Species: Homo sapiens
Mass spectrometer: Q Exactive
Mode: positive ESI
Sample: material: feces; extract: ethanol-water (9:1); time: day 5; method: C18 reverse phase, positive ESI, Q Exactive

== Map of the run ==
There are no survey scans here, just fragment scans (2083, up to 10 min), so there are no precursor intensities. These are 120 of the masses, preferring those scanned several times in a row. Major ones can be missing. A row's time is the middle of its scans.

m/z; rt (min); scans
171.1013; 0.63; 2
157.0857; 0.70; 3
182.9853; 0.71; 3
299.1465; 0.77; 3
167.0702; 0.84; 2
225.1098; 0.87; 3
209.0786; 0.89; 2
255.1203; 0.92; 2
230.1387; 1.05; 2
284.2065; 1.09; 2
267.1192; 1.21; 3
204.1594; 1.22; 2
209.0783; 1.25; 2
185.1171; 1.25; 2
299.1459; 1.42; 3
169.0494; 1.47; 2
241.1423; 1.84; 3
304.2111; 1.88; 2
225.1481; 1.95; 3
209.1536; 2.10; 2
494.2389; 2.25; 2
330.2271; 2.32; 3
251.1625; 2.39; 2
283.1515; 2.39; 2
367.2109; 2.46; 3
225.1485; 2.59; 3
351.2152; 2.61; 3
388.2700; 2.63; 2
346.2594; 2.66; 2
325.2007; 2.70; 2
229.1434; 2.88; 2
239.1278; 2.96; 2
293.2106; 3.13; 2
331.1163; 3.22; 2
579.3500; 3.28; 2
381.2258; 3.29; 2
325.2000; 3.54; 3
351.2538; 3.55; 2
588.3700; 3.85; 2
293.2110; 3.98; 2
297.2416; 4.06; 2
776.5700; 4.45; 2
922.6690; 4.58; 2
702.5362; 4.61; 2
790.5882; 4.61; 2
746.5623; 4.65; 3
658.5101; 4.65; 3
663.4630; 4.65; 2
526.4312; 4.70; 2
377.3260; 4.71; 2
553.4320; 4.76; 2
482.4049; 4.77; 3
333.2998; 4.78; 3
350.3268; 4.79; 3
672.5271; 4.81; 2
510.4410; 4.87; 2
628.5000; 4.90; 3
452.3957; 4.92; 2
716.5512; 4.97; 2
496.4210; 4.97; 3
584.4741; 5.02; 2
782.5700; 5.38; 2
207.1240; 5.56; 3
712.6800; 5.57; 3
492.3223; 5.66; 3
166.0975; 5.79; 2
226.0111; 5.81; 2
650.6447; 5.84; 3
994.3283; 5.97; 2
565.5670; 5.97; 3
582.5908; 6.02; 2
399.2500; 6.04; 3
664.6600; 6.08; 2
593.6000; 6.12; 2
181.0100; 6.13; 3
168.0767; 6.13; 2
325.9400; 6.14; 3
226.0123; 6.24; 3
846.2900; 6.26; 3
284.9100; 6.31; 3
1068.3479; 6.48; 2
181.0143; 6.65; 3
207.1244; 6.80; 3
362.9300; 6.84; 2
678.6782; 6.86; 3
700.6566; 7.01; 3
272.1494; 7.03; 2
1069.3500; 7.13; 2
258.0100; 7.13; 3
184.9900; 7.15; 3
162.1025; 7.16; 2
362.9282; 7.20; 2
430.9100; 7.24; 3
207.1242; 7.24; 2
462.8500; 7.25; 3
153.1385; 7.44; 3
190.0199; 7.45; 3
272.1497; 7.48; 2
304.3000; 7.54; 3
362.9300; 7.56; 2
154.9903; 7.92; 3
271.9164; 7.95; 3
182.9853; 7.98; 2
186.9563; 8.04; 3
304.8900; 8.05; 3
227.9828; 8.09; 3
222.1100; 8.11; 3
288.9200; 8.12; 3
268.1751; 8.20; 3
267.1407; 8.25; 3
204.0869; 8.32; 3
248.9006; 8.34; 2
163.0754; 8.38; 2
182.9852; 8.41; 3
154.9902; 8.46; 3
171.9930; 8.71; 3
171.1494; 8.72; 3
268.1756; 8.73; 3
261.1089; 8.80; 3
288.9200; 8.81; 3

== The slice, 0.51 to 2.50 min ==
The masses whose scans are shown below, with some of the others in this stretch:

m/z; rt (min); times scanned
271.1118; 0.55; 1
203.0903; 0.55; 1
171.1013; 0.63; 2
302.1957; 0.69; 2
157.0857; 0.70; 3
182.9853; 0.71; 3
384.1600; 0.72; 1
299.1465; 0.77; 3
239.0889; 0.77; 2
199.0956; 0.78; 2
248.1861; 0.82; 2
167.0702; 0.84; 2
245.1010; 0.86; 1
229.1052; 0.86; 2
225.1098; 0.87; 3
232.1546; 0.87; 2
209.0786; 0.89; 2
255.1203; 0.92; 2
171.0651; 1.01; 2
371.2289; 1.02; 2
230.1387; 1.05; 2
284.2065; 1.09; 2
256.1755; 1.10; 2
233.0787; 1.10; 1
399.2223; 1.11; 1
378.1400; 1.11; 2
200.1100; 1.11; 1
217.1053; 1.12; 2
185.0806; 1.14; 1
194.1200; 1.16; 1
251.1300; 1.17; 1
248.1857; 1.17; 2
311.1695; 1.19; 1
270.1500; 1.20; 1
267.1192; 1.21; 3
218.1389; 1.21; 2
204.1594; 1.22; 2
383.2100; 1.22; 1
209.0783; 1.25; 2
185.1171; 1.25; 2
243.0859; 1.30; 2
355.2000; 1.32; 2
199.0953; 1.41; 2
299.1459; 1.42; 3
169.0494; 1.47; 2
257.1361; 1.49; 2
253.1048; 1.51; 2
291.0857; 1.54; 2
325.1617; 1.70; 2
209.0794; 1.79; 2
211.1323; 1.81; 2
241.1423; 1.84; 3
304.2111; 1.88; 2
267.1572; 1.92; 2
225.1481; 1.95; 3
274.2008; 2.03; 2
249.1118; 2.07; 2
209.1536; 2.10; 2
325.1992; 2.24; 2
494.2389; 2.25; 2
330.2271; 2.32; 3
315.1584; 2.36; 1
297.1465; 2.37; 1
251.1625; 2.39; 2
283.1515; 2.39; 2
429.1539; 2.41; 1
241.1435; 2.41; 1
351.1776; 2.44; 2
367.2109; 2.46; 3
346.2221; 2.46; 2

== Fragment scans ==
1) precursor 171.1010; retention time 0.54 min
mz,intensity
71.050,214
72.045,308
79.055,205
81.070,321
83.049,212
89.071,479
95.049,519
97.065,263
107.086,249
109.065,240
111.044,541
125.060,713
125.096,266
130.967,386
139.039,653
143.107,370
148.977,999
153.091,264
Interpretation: Losses from the precursor: H2O to 153.091, CO to 143.107, CH2O2 to 125.096, C2H6O to 125.060. Fragments: 125.060 C7H9O2+, 111.044 C6H7O2+. Ion C9H15O3+, likely [M+H]+ of C9H14O3; structure open.

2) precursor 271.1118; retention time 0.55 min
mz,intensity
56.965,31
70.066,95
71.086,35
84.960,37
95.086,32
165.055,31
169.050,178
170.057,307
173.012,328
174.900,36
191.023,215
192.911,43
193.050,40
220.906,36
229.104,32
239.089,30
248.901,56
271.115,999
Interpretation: Low-mass fragments fit 95.086 C7H11+, 71.086 C5H11+, 70.066 C4H8N+. No confident formula. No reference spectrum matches.

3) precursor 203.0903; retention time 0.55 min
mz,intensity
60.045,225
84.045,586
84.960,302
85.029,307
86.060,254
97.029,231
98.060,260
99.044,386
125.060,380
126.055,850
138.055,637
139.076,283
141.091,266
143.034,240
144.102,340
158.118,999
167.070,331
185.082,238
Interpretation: Losses from the precursor: 2 H2O to 167.070. Ion formula probably C9H15O5+. This scan alone may not settle the call. Much of the strong signal is not assigned to this ion.

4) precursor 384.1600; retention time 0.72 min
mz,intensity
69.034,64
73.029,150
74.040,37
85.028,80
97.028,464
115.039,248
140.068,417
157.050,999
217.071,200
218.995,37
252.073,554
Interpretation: Low-mass fragments fit 115.039 C5H7O3+, 97.028 C5H5O2+, 85.028 C4H5O2+, 73.029 C3H5O2+, 69.034 C4H5O+. No confident formula. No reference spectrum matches.

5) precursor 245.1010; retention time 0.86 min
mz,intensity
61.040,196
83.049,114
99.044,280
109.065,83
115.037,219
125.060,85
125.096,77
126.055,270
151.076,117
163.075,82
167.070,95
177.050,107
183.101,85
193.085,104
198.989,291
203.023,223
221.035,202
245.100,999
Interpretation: Losses from the precursor: C6H10O4 to 99.044, C6H10O5 to 83.049. Ion formula probably C9H18NaO6+. This scan alone may not settle the call.

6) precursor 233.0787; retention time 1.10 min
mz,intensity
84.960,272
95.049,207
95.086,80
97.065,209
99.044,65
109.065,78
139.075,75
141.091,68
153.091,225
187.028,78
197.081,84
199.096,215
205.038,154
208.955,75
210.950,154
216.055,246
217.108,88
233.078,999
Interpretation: Ion formula probably C11H14NaO4+. This scan alone may not settle the call.

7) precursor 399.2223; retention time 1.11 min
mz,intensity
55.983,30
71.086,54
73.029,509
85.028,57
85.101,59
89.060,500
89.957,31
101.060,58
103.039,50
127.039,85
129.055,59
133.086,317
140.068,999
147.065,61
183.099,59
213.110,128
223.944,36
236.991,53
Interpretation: Ion C17H35O10+, likely [M+H]+ of C17H34O10; structure open. This scan alone may not settle the call.
Chance of each structure for C17H34O10 [M+H]+:
  O=COCCOCCOCCOCCOCCOCCOCCOCCO (in silico): 13%
  O=C(O)CCOCCOCCOCCOCCOCCOCCOCCO: 12%
  other: 75%

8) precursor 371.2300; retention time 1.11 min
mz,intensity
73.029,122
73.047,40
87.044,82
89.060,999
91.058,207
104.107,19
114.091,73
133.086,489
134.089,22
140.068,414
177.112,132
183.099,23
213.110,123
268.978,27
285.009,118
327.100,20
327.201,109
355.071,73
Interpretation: Peaks explained: 133.086 C6H13O3+, 89.060 C4H9O2+. [M+H]+ of C16H34O9; best candidate, uncertain: Octaethylene glycol, OCCOCCOCCOCCOCCOCCOCCOCCO.
Chance of each structure for C16H34O9 [M+H]+:
  Octaethylene glycol, OCCOCCOCCOCCOCCOCCOCCOCCO: 50%
  other: 50%

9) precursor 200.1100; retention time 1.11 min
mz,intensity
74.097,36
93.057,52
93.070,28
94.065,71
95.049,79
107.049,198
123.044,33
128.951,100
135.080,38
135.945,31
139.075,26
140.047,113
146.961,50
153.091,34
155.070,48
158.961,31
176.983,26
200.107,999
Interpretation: Low-mass fragments fit 95.049 C6H7O+, 94.065 C6H8N+, 93.070 C7H9+, 74.097 C4H12N+. No confident formula. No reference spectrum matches.

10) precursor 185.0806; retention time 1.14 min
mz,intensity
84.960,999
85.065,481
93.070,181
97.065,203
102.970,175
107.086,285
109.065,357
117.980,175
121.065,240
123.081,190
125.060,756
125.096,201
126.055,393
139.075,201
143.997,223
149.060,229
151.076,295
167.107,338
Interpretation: Losses from the precursor: 2 H2O to 149.060, CH2O2 to 139.075, C2H4O2 to 125.060, CH2O2 + H2O to 121.065. Ion C9H13O4+, likely [M+H]+ of C9H12O4; structure open.

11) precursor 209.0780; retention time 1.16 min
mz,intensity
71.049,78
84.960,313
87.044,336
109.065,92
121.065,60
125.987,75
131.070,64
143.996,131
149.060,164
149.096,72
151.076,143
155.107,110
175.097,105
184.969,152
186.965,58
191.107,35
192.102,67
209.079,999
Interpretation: The ion is C9H14NaO4+. This ion alone may not settle the call.

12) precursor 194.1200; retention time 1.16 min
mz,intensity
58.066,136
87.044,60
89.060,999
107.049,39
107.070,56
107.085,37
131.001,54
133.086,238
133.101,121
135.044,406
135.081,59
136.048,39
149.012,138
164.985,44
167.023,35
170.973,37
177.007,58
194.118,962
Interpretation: Fragments: 135.044 C8H7O2+, 133.101 C10H13+, 58.066 C3H8N+. Ion C11H16NO2+, likely [M+H]+ of C11H15NO2; structure open.

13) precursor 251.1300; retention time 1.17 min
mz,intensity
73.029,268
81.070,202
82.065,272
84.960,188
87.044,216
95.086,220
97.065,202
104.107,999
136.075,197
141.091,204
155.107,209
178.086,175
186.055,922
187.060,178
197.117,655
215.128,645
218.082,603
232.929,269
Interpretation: Low-mass fragments fit 95.086 C7H11+, 87.044 C4H7O2+, 82.065 C5H8N+, 81.070 C6H9+, 73.029 C3H5O2+. No confident formula. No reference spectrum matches.

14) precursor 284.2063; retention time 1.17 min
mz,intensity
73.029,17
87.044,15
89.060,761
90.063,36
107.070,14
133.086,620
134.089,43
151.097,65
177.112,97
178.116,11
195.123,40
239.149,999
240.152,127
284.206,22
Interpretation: Losses from the precursor: C2H7N to 239.149. Fragment formulas: 239.149 C10H23O6+, 89.060 C4H9O2+. [M+NH4]+ of C12H26O6; best candidate, uncertain: 3,6,9,12,15-Pentaoxaheptadecan-1-ol, CCOCCOCCOCCOCCOCCO.
Chance of each structure for C12H26O6 [M+NH4]+:
  3,6,9,12,15-Pentaoxaheptadecan-1-ol, CCOCCOCCOCCOCCOCCO: 55%
  other: 45%

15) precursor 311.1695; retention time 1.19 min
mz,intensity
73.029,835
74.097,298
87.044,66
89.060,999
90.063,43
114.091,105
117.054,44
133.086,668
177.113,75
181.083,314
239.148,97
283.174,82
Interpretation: Assigned ions: 89.060 C4H9O2+, 73.029 C3H5O2+. [M+H]+ of C13H26O8; a weak lead is O=COCCOCCOCCOCCOCCOCCO or something close to it. Class: Carboxylic acids and derivatives.
Chance of each structure for C13H26O8 [M+H]+:
  O=COCCOCCOCCOCCOCCOCCO: 40%
  O=C(O)CCOCCOCCOCCOCCOCCO: 3%
  other: 57%

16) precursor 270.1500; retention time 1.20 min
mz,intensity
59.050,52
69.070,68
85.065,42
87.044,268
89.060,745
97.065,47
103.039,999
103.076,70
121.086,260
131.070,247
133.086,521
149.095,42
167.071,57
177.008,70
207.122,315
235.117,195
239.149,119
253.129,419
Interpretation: Ion formula probably C17H20NO2+. This spectrum alone may not be enough to confirm it. Much of the strong signal is not assigned to this ion.

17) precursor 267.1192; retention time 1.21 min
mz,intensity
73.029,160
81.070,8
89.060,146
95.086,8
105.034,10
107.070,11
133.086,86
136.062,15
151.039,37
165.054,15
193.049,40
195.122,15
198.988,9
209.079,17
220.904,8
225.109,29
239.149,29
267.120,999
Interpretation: Losses from the precursor: C2H2O to 225.109. Assigned ions: 133.086 C6H13O3+, 89.060 C4H9O2+, 73.029 C3H5O2+. Ion formula probably C12H20NaO5+.

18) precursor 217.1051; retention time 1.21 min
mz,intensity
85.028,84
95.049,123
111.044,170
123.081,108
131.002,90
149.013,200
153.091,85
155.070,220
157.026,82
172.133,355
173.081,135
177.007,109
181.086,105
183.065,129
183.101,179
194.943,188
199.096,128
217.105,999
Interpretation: Ion formula probably C9H14N4NaO+. This scan alone may not settle the call.

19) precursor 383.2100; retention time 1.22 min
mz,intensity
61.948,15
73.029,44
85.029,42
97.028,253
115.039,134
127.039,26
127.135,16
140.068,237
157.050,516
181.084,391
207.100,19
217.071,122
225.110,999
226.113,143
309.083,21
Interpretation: Low-mass fragments fit 115.039 C5H7O3+, 97.028 C5H5O2+. No confident formula. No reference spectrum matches.

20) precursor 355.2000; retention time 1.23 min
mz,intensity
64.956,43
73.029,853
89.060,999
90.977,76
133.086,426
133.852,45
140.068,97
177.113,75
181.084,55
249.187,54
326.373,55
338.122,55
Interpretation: Low-mass fragments fit 89.060 C4H9O2+, 73.029 C3H5O2+. Candidate ion formulas, none certain: C17H33NaO4P+ 0.08. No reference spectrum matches.

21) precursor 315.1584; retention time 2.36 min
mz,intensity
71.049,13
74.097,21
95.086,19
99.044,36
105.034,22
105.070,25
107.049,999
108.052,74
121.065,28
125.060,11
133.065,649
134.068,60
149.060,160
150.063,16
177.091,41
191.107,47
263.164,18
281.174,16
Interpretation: Fragments: 133.065 C9H9O+, 121.065 C8H9O+, 107.049 C7H7O+, 105.070 C8H9+. Level 3: C19H22O4 | [M+H]+ | Platyphyllonol or isomer | O=C(CCc1ccc(O)cc1)CC(O)CCc1ccc(O)cc1. Belongs to Diarylheptanoids.

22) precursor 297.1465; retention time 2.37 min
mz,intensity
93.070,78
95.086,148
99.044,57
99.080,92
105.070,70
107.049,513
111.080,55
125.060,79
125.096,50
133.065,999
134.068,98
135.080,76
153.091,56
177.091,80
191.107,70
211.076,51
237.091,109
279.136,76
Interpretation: The ion is C19H21O3+. This ion alone may not settle the call.

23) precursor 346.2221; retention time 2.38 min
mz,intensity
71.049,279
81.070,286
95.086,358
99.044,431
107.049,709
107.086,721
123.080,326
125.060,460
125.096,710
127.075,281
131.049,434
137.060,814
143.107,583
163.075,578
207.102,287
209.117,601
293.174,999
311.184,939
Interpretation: Peaks explained: 311.184 C17H27O5+, 293.174 C17H25O4+, 137.060 C8H9O2+, 107.086 C8H11+. Ion C17H32NO6+, likely [M+NH4]+ of C17H28O6; structure open.

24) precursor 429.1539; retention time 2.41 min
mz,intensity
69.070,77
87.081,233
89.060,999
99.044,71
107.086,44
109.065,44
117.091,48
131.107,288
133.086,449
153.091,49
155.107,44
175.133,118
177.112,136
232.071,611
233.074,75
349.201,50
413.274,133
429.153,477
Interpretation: Assigned ions: 133.086 C6H13O3+, 131.107 C7H15O2+, 89.060 C4H9O2+. Ion C21H26NaO8+, likely [M+Na]+ of C21H26O8; structure open.
Chance of each structure for C21H26O8 [M+Na]+:
  COc1cc(C(O)C(CO)Oc2c(OC)cc(C=CCO)cc2OC)ccc1O: 38%
  other: 62%

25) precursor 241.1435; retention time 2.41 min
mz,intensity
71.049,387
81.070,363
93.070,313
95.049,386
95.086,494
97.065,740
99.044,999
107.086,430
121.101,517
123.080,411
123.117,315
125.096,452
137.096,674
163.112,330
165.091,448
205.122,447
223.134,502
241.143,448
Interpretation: Assigned ions: 99.044 C5H7O2+, 97.065 C6H9O+. Ion C13H21O4+, likely [M+H]+ of C13H20O4; structure open.

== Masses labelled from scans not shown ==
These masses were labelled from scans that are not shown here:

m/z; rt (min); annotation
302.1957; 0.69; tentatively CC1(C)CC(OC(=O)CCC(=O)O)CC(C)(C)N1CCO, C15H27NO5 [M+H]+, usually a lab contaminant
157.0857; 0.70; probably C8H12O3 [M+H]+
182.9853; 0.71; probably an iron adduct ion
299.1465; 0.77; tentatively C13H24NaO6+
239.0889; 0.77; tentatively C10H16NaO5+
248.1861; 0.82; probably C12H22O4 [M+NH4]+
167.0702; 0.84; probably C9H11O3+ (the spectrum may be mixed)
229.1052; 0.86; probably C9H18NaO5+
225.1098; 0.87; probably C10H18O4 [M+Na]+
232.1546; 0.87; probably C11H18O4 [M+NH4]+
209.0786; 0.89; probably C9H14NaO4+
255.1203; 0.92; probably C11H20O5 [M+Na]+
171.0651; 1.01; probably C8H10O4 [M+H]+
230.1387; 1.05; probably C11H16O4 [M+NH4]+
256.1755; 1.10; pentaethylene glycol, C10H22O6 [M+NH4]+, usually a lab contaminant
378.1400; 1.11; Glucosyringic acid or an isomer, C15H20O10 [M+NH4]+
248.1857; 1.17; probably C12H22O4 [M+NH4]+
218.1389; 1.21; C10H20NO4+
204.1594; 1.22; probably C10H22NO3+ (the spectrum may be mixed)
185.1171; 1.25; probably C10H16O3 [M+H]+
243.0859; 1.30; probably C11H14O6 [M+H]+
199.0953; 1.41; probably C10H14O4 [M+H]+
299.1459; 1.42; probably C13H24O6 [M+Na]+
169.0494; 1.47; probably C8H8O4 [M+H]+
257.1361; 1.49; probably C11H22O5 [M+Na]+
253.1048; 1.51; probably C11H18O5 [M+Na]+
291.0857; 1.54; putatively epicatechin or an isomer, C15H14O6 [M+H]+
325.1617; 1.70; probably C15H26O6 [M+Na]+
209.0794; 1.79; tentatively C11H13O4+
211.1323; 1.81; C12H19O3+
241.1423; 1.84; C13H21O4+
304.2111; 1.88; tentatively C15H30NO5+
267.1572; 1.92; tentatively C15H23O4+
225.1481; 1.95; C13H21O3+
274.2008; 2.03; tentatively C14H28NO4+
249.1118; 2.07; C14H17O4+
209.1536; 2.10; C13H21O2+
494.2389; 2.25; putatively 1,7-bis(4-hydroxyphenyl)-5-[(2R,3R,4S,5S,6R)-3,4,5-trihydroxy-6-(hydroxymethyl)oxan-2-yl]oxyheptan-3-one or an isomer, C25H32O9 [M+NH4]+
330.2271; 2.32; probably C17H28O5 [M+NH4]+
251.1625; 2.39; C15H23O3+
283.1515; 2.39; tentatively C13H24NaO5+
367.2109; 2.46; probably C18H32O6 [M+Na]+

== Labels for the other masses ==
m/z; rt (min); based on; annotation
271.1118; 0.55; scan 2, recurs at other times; not assigned (perhaps background, or a peak's tail)
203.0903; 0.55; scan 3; tentatively C9H15O5+ (the spectrum may be mixed)
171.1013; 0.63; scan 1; probably C9H14O3 [M+H]+
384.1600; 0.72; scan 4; not assigned
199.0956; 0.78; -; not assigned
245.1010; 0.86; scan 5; tentatively C9H18NaO6+
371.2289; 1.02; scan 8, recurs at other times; tentatively Octaethylene glycol, C16H34O9 [M+H]+, usually a lab contaminant (perhaps background, or a peak's tail)
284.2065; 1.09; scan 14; tentatively 3,6,9,12,15-Pentaoxaheptadecan-1-ol, C12H26O6 [M+NH4]+, usually a lab contaminant
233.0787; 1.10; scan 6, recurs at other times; tentatively C11H14NaO4+ (perhaps background, or a peak's tail)
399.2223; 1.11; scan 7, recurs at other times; probably C17H34O10 [M+H]+ (perhaps background, or a peak's tail)
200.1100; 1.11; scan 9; not assigned
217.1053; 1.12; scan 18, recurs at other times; tentatively C9H14N4NaO+ (perhaps background, or a peak's tail)
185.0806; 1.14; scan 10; probably C9H12O4 [M+H]+
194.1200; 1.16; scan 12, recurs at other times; probably C11H15NO2 [M+H]+ (perhaps background, or a peak's tail)
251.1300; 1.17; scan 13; not assigned
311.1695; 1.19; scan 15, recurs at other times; tentatively O=COCCOCCOCCOCCOCCOCCO or an isomer, C13H26O8 [M+H]+, usually a lab contaminant (perhaps background, or a peak's tail)
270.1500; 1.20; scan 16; tentatively C17H20NO2+ (the spectrum may be mixed)
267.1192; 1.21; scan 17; tentatively C12H20NaO5+
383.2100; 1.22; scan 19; not assigned
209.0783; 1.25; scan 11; probably C9H14NaO4+
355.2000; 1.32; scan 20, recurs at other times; not assigned (perhaps background, or a peak's tail)
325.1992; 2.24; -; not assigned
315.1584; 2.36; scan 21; tentatively Platyphyllonol or an isomer, C19H22O4 [M+H]+
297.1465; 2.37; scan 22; probably C19H21O3+
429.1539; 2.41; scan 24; probably C21H26O8 [M+Na]+
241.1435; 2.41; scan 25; probably C13H20O4 [M+H]+
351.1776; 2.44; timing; probably [M+Na]+ of the molecule that gives 346.2221 (C17H28O6)
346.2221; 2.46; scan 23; probably C17H28O6 [M+NH4]+

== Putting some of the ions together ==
- At 2.46 min, 2 masses probably come from one molecule, C17H28O6: 346.2221 [M+NH4]+ and 351.1776 [M+Na]+.